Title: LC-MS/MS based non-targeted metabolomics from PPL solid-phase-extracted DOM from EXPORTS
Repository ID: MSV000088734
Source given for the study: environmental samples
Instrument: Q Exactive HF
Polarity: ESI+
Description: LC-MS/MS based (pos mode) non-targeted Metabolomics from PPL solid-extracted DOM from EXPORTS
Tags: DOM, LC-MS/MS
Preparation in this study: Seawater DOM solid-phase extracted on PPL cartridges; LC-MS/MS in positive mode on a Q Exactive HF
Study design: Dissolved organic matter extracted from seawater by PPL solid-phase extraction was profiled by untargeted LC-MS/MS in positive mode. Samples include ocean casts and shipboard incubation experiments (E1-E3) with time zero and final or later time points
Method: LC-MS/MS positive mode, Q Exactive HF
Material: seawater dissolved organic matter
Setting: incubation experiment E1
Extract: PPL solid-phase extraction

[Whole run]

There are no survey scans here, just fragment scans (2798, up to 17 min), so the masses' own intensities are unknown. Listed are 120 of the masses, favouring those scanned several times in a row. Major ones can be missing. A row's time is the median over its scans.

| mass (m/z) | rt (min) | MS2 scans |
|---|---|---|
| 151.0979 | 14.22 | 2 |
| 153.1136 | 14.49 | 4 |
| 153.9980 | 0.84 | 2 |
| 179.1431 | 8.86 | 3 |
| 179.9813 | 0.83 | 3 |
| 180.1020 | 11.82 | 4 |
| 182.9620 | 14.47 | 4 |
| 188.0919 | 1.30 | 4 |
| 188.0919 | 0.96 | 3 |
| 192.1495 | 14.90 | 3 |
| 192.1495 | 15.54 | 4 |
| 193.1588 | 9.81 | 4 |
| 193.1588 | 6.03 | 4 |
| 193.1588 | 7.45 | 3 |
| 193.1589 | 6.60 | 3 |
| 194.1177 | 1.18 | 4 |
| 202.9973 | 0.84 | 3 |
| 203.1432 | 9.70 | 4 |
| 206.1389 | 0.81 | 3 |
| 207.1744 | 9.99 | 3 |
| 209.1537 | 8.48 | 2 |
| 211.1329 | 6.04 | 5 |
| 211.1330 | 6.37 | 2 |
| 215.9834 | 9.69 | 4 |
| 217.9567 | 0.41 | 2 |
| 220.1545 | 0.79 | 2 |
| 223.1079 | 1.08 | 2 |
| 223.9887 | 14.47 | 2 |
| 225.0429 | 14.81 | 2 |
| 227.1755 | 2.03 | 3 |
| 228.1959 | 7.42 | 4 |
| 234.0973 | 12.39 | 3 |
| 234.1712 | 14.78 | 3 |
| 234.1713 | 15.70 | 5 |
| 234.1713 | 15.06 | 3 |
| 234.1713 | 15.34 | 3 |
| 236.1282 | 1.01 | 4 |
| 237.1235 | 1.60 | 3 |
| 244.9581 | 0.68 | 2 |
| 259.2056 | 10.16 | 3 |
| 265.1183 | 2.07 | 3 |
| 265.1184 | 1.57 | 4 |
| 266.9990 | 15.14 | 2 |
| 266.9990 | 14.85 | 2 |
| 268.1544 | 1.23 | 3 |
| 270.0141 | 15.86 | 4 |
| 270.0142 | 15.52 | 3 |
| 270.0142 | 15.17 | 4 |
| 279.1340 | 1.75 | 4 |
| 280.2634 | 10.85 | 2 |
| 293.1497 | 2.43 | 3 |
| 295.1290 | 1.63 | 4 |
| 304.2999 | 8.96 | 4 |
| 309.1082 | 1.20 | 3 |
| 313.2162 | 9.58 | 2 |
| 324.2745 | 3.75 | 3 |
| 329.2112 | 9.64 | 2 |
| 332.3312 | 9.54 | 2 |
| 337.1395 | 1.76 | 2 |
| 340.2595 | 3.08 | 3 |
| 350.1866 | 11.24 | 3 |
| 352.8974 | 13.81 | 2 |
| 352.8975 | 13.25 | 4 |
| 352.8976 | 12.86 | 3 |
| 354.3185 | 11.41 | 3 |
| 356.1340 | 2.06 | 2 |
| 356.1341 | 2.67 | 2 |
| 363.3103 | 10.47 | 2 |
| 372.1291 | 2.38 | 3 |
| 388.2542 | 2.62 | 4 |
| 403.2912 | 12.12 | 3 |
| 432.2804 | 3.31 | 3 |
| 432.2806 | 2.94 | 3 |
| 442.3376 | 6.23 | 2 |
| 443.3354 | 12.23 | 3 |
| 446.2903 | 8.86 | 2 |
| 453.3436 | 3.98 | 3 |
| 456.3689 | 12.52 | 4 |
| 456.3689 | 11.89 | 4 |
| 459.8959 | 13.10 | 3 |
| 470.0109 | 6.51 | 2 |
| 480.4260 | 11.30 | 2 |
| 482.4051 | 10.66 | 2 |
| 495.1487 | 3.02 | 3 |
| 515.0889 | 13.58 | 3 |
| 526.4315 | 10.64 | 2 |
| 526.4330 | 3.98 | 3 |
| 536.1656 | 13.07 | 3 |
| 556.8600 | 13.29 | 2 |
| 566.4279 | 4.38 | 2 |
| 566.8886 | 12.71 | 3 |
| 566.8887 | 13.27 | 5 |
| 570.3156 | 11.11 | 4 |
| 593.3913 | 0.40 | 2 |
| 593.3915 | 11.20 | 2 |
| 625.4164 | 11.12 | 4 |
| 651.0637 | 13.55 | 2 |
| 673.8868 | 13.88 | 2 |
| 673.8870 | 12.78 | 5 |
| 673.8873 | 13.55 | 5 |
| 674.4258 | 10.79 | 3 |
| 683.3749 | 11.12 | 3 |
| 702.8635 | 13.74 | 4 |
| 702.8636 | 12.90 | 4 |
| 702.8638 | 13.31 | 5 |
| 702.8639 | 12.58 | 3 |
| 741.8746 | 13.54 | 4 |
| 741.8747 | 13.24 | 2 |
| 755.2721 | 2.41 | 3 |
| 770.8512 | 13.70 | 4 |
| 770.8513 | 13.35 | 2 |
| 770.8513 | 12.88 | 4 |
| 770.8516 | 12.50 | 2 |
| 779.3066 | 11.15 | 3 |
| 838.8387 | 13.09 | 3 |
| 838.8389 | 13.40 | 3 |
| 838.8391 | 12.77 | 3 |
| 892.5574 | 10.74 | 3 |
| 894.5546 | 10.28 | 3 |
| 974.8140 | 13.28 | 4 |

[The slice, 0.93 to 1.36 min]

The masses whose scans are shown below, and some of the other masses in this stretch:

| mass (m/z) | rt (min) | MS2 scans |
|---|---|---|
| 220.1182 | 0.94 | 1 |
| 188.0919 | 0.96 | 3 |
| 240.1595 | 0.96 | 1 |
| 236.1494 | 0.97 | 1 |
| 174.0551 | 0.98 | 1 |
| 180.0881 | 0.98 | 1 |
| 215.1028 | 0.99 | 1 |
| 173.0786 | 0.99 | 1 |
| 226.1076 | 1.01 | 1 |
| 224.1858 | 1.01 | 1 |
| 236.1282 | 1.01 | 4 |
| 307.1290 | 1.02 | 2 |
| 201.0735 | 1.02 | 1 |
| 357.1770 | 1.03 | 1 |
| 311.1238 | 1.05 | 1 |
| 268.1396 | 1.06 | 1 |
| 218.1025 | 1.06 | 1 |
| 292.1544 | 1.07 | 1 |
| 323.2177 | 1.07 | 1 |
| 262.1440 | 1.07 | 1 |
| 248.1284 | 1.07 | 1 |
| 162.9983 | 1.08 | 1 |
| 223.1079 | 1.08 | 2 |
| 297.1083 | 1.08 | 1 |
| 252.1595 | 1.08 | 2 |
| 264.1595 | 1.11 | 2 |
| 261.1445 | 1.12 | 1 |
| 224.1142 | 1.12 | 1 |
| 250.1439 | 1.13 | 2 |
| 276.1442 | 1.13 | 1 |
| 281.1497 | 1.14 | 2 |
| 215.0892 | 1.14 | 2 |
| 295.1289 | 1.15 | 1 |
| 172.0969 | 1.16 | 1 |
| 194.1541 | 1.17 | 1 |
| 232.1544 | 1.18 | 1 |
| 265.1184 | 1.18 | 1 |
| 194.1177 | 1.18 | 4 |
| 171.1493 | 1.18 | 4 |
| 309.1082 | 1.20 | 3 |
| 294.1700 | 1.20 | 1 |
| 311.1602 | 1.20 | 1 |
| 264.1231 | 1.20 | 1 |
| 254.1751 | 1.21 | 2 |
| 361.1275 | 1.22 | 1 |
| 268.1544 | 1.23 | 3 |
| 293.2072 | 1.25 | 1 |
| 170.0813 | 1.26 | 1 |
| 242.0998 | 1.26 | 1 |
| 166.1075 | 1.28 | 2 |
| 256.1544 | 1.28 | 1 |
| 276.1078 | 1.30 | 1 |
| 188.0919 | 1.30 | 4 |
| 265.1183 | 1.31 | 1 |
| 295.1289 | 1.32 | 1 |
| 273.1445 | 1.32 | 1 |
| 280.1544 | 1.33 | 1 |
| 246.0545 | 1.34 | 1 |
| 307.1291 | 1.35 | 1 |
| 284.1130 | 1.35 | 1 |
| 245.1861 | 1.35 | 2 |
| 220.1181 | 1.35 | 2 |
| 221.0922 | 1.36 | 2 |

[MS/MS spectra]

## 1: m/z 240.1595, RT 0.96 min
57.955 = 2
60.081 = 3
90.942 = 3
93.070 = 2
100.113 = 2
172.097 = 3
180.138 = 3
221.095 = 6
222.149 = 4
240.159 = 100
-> Likely formula C13H21NO3 ([M+H]+, ion C13H22NO3+). Estimated probability 0.88.
Annotated peaks:
240.159 C13H22NO3+ precursor
222.149 C13H20NO2+ (H2O lost)
180.138 C11H18NO+ (C2H4O2 lost)
172.097 C8H14NO3+ (C5H8 lost)
100.113 C6H14N+ (C7H8O3 lost)
93.070 C7H9+ (C6H13NO3 lost)
60.081 C3H10N+ (C10H12O3 lost)
Possible structures for C13H21NO3 [M+H]+ (probability):
isoetharine, CCC(NC(C)C)C(O)c1ccc(O)c(O)c1: 0.28
something else: 0.72

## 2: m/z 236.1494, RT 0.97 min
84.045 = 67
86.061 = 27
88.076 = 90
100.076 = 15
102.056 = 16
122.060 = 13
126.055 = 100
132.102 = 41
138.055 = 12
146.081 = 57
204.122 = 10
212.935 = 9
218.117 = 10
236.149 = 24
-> Tentative composition C10H22NO5+. Estimated probability 0.56.
Annotated peaks:
236.149 C10H22NO5+ precursor
146.081 C6H12NO3+ (C4H10O2 lost)
138.055 C7H8NO2+
132.102 C6H14NO2+ (C4H8O3 lost)
126.055 C6H8NO2+
122.060 C7H8NO+
102.056 C4H8NO2+ (C6H14O3 lost)
100.076 C5H10NO+ (C5H12O4 lost)
88.076 C4H10NO+ (C6H12O4 lost)
86.061 C4H8NO+ (C6H14O4 lost)
84.045 C4H6NO+

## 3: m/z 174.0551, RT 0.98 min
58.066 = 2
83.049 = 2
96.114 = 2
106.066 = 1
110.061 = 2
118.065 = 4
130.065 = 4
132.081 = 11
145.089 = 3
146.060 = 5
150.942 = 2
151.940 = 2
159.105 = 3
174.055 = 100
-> Likely formula C10H7NO2 ([M+H]+, ion C10H8NO2+).

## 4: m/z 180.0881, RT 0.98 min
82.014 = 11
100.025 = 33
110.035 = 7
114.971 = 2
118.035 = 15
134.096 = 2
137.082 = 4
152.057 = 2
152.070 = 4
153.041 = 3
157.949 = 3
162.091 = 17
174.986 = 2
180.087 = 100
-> Tentative composition C7H10N5O+. The call may need more than this one scan. Estimated probability 0.72.
Annotated peaks:
180.087 C7H10N5O+ precursor
152.070 C6H8N4O+•
152.057 C5H6N5O+ (C2H4 lost)
137.082 C6H9N4+ (HNCO lost)
110.035 C4H4N3O+ (C3H6N2 lost)
Possible structures for C7H9N5O [M+H]+ (probability):
CN(C)c1nc2nc[nH]c2c(=O)[nH]1: 0.26
something else: 0.74

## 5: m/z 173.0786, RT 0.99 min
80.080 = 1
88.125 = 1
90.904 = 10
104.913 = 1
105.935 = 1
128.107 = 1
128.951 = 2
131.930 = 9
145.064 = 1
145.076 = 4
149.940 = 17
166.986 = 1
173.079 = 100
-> Likely inorganic or metal-containing ion. This scan alone may not settle the call. Estimated probability 0.78.

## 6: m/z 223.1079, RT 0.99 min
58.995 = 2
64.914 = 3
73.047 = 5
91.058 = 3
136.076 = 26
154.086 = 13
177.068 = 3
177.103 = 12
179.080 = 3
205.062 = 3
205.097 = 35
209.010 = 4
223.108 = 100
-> Likely formula C11H14N2O3 ([M+H]+, ion C11H15N2O3+). Estimated probability 0.90.
Annotated peaks:
223.108 C11H15N2O3+ precursor
205.097 C11H13N2O2+ (H2O lost)
177.103 C10H13N2O+ (CH2O2 lost)
154.086 C8H12NO2+ (C3H3NO lost)
136.076 C8H10NO+ (C3H5NO2 lost)

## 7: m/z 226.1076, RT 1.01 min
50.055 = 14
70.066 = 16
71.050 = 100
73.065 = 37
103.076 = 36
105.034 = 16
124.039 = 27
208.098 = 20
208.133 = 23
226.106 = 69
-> Likely formula C11H15NO4 ([M+H]+, ion C11H16NO4+). Estimated probability 0.87. Class: Pyridines and derivatives.
Annotated peaks:
226.106 C11H16NO4+ precursor
208.098 C11H14NO3+ (H2O lost)
124.039 C6H6NO2+ (C5H10O2 lost)
105.034 C7H5O+ (C4H11NO3 lost)
103.076 C5H11O2+ (C6H5NO2 lost)
73.065 C4H9O+ (C7H7NO3 lost)
71.050 C4H7O+ (C7H9NO3 lost)
70.066 C4H8N+ (C7H8O4 lost)

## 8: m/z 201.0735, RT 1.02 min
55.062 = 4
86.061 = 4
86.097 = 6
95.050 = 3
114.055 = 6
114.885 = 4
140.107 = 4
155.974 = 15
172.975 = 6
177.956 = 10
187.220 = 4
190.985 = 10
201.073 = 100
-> No confident match or formula.

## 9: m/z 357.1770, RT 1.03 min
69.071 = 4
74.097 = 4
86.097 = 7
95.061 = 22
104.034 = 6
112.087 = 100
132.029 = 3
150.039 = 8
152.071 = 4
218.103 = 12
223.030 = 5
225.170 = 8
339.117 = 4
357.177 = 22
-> Likely formula C15H24N4O6 ([M+H]+, ion C15H25N4O6+). Estimated probability 0.97. Class: Carboxylic acids and derivatives.
Annotated peaks:
357.177 C15H25N4O6+ precursor
218.103 C9H16NO5+ (C6H9N3O lost)
152.071 C8H10NO2+
112.087 C5H10N3+
104.034 C3H6NO3+
95.061 C5H7N2+
86.097 C5H12N+
74.097 C4H12N+
69.071 C5H9+
Possible structures for C15H24N4O6 [M+H]+ (probability):
CCC(C)C(NC(=O)C(O)C(O)C(=O)O)C(=O)NCCc1cnc[nH]1 (in silico): 0.15
something else: 0.85

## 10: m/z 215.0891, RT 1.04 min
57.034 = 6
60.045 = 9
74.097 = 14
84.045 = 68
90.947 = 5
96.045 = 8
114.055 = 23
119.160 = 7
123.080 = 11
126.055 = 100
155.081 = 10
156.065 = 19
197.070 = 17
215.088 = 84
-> Fragments with one fitting formula: 96.045 C5H6NO+, 84.045 C4H6NO+, 57.034 C3H5O+. Often a marker: 84.045 (glutamate or glutamine fragment); isomers are possible.

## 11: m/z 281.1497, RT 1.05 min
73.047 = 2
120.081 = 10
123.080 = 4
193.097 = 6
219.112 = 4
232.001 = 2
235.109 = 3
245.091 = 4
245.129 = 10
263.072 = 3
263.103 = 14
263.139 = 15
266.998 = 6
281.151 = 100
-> Ion formula C14H21N2O4+; adduct and structure open. This scan alone may not settle the call. Estimated probability 0.93.
Annotated peaks:
281.151 C14H21N2O4+ precursor
263.139 C14H19N2O3+ (H2O lost)
245.129 C14H17N2O2+ (2 H2O lost)
235.109 C12H15N2O3+ (C2H6O lost)
193.097 C10H13N2O2+ (C4H8O2 lost)
120.081 C8H10N+ (C6H11NO4 lost)

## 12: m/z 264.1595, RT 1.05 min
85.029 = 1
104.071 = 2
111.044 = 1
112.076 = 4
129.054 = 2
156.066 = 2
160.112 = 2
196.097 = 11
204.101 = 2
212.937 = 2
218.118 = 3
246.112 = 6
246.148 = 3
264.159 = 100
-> Tentative composition C15H22NO3+. Estimated probability 0.79.
Annotated peaks:
264.159 C15H22NO3+ precursor
218.118 C13H16NO2+ (C2H6O lost)
196.097 C10H14NO3+ (C5H8 lost)
160.112 C11H14N+ (C4H8O3 lost)
156.066 C7H10NO3+ (C8H12 lost)
129.054 C6H9O3+ (C9H13N lost)
112.076 C6H10NO+ (C9H12O2 lost)
111.044 C6H7O2+ (C9H15NO lost)
104.071 C4H10NO2+ (C11H12O lost)
85.029 C4H5O2+ (C11H17NO lost)

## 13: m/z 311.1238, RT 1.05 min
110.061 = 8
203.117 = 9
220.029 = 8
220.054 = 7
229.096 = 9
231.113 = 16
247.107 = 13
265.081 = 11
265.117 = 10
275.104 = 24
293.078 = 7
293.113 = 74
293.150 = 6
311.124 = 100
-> Likely formula C14H18N2O6 ([M+H]+, ion C14H19N2O6+). Estimated probability 0.88.
Annotated peaks:
311.124 C14H19N2O6+ precursor
293.113 C14H17N2O5+ (H2O lost)
275.104 C14H15N2O4+ (2 H2O lost)
247.107 C13H15N2O3+ (CH2O2 + H2O lost)
231.113 C13H15N2O2+ (CH4O4 lost)
110.061 C6H8NO+
Possible structures for C14H18N2O6 [M+H]+ (probability):
O=C(O)CCCNC1=CC(=O)C(NCCCC(=O)O)=CC1=O: 0.14
O=C(O)CCCCNC=CC1=CC(C(=O)O)=NC(C(=O)O)C1 (in silico): 0.06
something else: 0.80

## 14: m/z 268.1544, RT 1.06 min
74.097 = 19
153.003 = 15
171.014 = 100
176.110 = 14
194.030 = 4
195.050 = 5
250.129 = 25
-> Tentative composition C14H22NO4+. This scan alone may not settle the call. Much of the strong signal is not assigned to this ion.

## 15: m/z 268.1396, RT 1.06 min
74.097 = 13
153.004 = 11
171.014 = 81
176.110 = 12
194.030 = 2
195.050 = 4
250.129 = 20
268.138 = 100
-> Losses from the precursor: H2O to 250.129. Fragments with one fitting formula: 74.097 C4H12N+.

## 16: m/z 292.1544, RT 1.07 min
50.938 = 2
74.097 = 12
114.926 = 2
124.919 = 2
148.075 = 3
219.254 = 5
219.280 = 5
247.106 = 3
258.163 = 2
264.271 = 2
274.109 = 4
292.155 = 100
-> Tentative composition C16H22NO4+.

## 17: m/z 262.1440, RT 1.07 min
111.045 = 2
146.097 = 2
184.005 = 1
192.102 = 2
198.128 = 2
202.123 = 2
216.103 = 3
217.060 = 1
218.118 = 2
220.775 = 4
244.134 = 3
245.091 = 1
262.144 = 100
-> Likely formula C15H19NO3 ([M+H]+, ion C15H20NO3+). Estimated probability 0.72.
Annotated peaks:
262.144 C15H20NO3+ precursor
244.134 C15H18NO2+ (H2O lost)
218.118 C13H16NO2+ (C2H4O lost)
216.103 C13H14NO2+ (C2H6O lost)
202.123 C13H16NO+ (C2H4O2 lost)
198.128 C14H16N+ (CH2O2 + H2O lost)
192.102 C11H14NO2+ (C4H6O lost)
146.097 C10H12N+ (C5H8O3 lost)
111.045 C6H7O2+ (C9H13NO lost)
Possible structures for C15H19NO3 [M+H]+ (probability):
CCN(CC)c1ccc2c(C)c(CO)c(=O)oc2c1: 0.14
something else: 0.86

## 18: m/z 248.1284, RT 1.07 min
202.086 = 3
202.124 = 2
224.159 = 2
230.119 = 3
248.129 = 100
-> Ion formula C14H18NO3+; adduct and structure open. Estimated probability 0.99.
Annotated peaks:
248.129 C14H18NO3+ precursor
230.119 C14H16NO2+ (H2O lost)
202.124 C13H16NO+ (CH2O2 lost)
202.086 C12H12NO2+ (C2H6O lost)

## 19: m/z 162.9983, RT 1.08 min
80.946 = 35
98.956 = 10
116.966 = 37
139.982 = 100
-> Likely inorganic or metal-containing ion. Estimated probability 0.80.

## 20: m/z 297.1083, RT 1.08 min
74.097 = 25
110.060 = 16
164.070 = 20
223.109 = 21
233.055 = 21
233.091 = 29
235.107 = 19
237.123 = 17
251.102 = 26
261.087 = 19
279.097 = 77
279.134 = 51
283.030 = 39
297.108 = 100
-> Tentative composition C13H17N2O6+. Estimated probability 0.64.
Annotated peaks:
297.108 C13H17N2O6+ precursor
279.097 C13H15N2O5+ (H2O lost)
261.087 C13H13N2O4+ (2 H2O lost)
235.107 C12H15N2O3+ (CH2O3 lost)
233.055 C11H9N2O4+
223.109 C11H15N2O3+ (C2H2O3 lost)
164.070 C9H10NO2+ (C4H7NO4 lost)
110.060 C6H8NO+ (C7H9NO5 lost)
74.097 C4H12N+
Possible structures for C13H16N2O6 [M+H]+ (probability):
Cc1ncc(CO)c(C=NC(CCC(=O)O)C(=O)O)c1O: 0.14
something else: 0.86

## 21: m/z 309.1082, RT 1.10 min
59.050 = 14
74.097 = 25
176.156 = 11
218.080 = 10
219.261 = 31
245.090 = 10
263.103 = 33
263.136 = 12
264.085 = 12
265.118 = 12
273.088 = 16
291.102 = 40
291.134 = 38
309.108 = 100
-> Ion formula C14H17N2O6+; adduct and structure open. This scan alone may not settle the call.

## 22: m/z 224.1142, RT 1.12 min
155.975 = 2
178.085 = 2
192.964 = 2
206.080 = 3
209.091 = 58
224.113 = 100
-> Unknown.

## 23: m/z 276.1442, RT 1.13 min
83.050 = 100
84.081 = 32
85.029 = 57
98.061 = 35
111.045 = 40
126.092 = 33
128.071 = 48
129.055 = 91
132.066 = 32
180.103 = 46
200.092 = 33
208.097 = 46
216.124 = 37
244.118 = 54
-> Tentative composition C12H22NO6+. Estimated probability 0.87.
Annotated peaks:
244.118 C11H18NO5+ (CH4O lost)
216.124 C10H18NO4+ (C2H4O2 lost)
208.097 C11H14NO3+
200.092 C9H14NO4+ (C3H8O2 lost)
180.103 C10H14NO2+
132.066 C5H10NO3+ (C7H12O3 lost)
129.055 C6H9O3+ (C6H13NO3 lost)
128.071 C6H10NO2+ (C6H12O4 lost)
126.092 C7H12NO+ (C5H10O5 lost)
111.045 C6H7O2+ (C6H15NO4 lost)
98.061 C5H8NO+ (C7H14O5 lost)
85.029 C4H5O2+ (C8H17NO4 lost)
84.081 C5H10N+ (C7H12O6 lost)
83.050 C5H7O+ (C7H15NO5 lost)
Possible structures for C12H21NO6 [M+H]+ (probability):
C#CCCCC(=O)NCC(O)C(O)C(O)C(O)CO (in silico): 0.05
CC(=O)CCCC(=O)NC1COC(CO)C(O)C1O: 0.05
something else: 0.90

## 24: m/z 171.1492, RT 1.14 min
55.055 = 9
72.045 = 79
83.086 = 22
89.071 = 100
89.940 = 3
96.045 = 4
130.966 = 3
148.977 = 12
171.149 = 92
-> Likely formula C9H18N2O ([M+H]+, ion C9H19N2O+). Estimated probability 0.90.
Annotated peaks:
171.149 C9H19N2O+ precursor
89.071 C3H9N2O+ (C6H10 lost)
83.086 C6H11+ (C3H8N2O lost)
72.045 C3H6NO+ (C6H13N lost)
55.055 C4H7+ (C5H12N2O lost)
Possible structures for C9H18N2O [M+H]+ (probability):
3-Cyclohexyl-1,1-dimethylurea, CN(C)C(=O)NC1CCCCC1: 0.14
something else: 0.86

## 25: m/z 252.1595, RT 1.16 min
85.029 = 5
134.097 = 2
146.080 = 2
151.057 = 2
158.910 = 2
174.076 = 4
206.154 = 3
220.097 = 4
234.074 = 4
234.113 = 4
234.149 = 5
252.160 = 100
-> Ion formula C14H22NO3+; adduct and structure open.

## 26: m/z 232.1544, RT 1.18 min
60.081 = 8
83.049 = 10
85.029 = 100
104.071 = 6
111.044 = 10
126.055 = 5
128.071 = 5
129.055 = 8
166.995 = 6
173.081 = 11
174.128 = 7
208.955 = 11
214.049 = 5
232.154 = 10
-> Lipid: CAR 4:0 (C11H21NO4, [M+H]+).
Annotated peaks:
232.154 C11H22NO4+ precursor
173.081 C8H13O4+ (C3H9N lost)
129.055 C6H9O3+ (C5H13NO lost)
128.071 C6H10NO2+ (C5H12O2 lost)
126.055 C6H8NO2+
111.044 C6H7O2+
104.071 C4H10NO2+ (C7H12O2 lost)
85.029 C4H5O2+ (C7H17NO2 lost)
83.049 C5H7O+ (C6H15NO3 lost)
60.081 C3H10N+ (C8H12O4 lost)

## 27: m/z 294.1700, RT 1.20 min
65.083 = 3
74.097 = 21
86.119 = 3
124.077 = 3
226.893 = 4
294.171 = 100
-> Ion formula C16H24NO4+; adduct and structure open. Estimated probability 0.97.
Annotated peaks:
294.171 C16H24NO4+ precursor
124.077 C7H10NO+ (C9H14O3 lost)
74.097 C4H12N+

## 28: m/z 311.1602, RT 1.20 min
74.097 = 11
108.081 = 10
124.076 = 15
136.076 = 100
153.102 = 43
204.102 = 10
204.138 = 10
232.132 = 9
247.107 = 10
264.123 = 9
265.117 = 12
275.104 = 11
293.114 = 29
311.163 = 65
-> Fragments with one fitting formula: 136.076 C8H10NO+, 124.076 C7H10NO+, 108.081 C7H10N+. Often a marker: 136.076 (tyrosine immonium); isomers are possible.

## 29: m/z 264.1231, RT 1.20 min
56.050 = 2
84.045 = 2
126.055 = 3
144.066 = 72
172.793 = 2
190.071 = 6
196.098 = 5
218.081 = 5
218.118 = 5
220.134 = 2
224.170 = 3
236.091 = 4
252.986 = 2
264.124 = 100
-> Likely formula C14H17NO4 ([M+H]+, ion C14H18NO4+). Estimated probability 0.75.
Annotated peaks:
264.124 C14H18NO4+ precursor
218.118 C13H16NO2+ (CH2O2 lost)
218.081 C12H12NO3+ (C2H6O lost)
196.098 C10H14NO3+ (C4H4O lost)
144.066 C6H10NO3+ (C8H8O lost)
Possible structures for C14H17NO4 [M+H]+ (probability):
2-morpholin-4-yl-4-oxo-4-phenylbutanoic acid, O=C(CC(C(=O)O)N1CCOCC1)c1ccccc1: 0.31
something else: 0.69

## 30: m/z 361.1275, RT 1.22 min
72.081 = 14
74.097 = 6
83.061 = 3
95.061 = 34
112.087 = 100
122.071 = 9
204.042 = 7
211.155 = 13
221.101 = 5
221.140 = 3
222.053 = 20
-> Fragments with one fitting formula: 122.071 C6H8N3+, 112.087 C5H10N3+, 95.061 C5H7N2+, 74.097 C4H12N+, 72.081 C4H10N+.

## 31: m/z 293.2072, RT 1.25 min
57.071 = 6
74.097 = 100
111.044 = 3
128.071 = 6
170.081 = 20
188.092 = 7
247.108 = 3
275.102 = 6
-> Tentative composition C13H29N2O5+. This ion alone may not settle the call. Estimated probability 0.80.
Annotated peaks:
128.071 C6H10NO2+
74.097 C4H12N+
57.071 C4H9+

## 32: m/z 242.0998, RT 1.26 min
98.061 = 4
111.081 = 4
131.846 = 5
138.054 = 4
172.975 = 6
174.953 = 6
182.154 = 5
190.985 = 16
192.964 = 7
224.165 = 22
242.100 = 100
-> Ion formula C9H17NNaO5+; adduct and structure open. This ion alone may not settle the call.

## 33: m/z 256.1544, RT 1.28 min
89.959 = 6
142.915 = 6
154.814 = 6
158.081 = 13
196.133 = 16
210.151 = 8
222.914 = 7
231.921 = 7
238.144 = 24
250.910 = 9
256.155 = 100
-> Ion formula C13H22NO4+; adduct and structure open.

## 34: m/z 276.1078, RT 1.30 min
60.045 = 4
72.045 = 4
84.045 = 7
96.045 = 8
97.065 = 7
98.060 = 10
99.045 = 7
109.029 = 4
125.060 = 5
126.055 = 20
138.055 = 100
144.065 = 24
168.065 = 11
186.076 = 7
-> Likely N-Acetylmuramic Acid, CC(=O)NC1C(O)OC(CO)C(O)C1OC(C)C(=O)O (C11H19NO8, [M+H-H2O]+). Estimated probability 0.76. Class: Organooxygen compounds.
Annotated peaks:
186.076 C8H12NO4+ (C3H6O3 lost)
168.065 C8H10NO3+ (C3H8O4 lost)
144.065 C6H10NO3+ (C5H8O4 lost)
138.055 C7H8NO2+ (C4H10O5 lost)
126.055 C6H8NO2+ (C5H10O5 lost)
125.060 C7H9O2+ (C4H9NO5 lost)
99.045 C5H7O2+ (C6H11NO5 lost)
98.060 C5H8NO+ (C6H10O6 lost)
97.065 C6H9O+ (C5H9NO6 lost)
96.045 C5H6NO+ (C6H12O6 lost)
84.045 C4H6NO+ (C7H12O6 lost)
Possible structures (probability):
N-Acetylmuramic Acid, CC(=O)NC1C(O)OC(CO)C(O)C1OC(C)C(=O)O as [M+H-H2O]+: 0.76
CC(O)=NC1C2OCC(O2)C(O)C1OC(C)C(=O)O as [M+H]+: 0.13
something else: 0.11

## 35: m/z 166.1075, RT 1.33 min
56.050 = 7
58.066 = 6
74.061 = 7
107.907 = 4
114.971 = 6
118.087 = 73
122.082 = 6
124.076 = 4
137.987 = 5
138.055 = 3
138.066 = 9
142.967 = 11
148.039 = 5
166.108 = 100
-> Ion formula C6H16NO4+; adduct and structure open. Estimated probability 1.00.
Annotated peaks:
166.108 C6H16NO4+ precursor
122.082 C4H12NO3+ (C2H4O lost)
118.087 C5H12NO2+ (CH4O2 lost)
74.061 C3H8NO+ (C3H8O3 lost)
58.066 C3H8N+ (C3H8O4 lost)
56.050 C3H6N+
Possible structures for C6H15NO4 [M+H]+ (probability):
2-hydroxy-N,N-bis(2-hydroxyethyl)ethanamine oxide, [O-][N+](CCO)(CCO)CCO: 0.45
something else: 0.55

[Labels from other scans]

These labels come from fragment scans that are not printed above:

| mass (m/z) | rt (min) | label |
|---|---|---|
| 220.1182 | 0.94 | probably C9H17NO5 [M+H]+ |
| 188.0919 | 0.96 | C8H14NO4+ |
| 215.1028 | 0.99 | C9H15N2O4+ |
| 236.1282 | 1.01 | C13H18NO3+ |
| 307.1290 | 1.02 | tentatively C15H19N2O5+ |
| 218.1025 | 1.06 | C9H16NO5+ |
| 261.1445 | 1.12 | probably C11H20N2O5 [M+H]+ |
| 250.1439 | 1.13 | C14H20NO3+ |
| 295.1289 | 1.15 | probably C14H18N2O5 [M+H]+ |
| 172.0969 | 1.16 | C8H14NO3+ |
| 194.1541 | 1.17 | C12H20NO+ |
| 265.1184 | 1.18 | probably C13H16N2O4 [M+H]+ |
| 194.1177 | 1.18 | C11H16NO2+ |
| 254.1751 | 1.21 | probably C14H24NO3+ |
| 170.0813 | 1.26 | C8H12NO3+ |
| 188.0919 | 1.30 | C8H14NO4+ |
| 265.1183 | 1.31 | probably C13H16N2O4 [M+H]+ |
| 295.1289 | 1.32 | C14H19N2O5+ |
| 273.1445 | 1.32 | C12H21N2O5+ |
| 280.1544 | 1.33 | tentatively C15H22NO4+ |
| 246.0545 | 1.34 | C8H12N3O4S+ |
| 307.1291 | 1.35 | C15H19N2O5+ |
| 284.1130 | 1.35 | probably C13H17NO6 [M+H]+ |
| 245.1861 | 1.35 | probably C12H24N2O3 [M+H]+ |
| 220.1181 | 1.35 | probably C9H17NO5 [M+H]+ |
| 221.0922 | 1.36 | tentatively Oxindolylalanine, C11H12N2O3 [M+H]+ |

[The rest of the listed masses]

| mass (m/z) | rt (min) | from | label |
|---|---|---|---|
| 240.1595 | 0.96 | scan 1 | probably C13H21NO3 [M+H]+ |
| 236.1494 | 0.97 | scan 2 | tentatively C10H22NO5+ |
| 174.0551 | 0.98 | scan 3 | probably C10H7NO2 [M+H]+ |
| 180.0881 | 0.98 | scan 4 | tentatively C7H10N5O+ |
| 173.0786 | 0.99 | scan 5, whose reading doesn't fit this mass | unassigned |
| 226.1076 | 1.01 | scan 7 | probably C11H15NO4 [M+H]+ |
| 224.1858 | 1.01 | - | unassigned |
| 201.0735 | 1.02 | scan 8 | unassigned |
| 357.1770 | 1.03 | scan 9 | probably C15H24N4O6 [M+H]+ |
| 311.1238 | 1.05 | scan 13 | probably C14H18N2O6 [M+H]+ |
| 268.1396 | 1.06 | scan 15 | unassigned |
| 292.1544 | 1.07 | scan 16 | tentatively C16H22NO4+ |
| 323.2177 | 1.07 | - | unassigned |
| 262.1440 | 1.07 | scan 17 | probably C15H19NO3 [M+H]+ |
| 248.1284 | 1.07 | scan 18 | C14H18NO3+ |
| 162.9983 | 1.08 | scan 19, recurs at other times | probably an inorganic or metal-containing ion (perhaps background, or a peak's tail) |
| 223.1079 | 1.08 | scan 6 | probably C11H14N2O3 [M+H]+ |
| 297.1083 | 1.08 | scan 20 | tentatively C13H17N2O6+ |
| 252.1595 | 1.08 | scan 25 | probably C14H22NO3+ |
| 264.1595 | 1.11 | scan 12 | tentatively C15H22NO3+ |
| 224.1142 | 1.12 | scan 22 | unassigned |
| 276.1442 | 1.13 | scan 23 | tentatively C12H22NO6+ |
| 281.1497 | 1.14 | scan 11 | probably C14H21N2O4+ |
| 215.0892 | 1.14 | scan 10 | unassigned |
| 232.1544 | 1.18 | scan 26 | CAR 4:0, C11H21NO4 [M+H]+ |
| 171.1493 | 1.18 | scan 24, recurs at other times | probably C9H18N2O [M+H]+ (perhaps background, or a peak's tail) |
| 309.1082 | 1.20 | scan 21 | probably C14H17N2O6+ |
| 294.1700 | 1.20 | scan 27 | C16H24NO4+ |
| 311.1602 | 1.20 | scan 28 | unassigned |
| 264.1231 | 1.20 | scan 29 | probably C14H17NO4 [M+H]+ |
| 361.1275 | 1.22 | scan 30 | unassigned |
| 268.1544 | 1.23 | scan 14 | tentatively C14H22NO4+ (the spectrum may be mixed) |
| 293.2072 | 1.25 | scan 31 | tentatively C13H29N2O5+ |
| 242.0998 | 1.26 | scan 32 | probably C9H17NNaO5+ |
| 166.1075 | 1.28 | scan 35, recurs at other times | C6H16NO4+ (perhaps background, or a peak's tail) |
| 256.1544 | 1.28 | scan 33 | probably C13H22NO4+ |
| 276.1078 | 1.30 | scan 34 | likely N-Acetylmuramic Acid, C11H19NO8 [M+H-H2O]+ |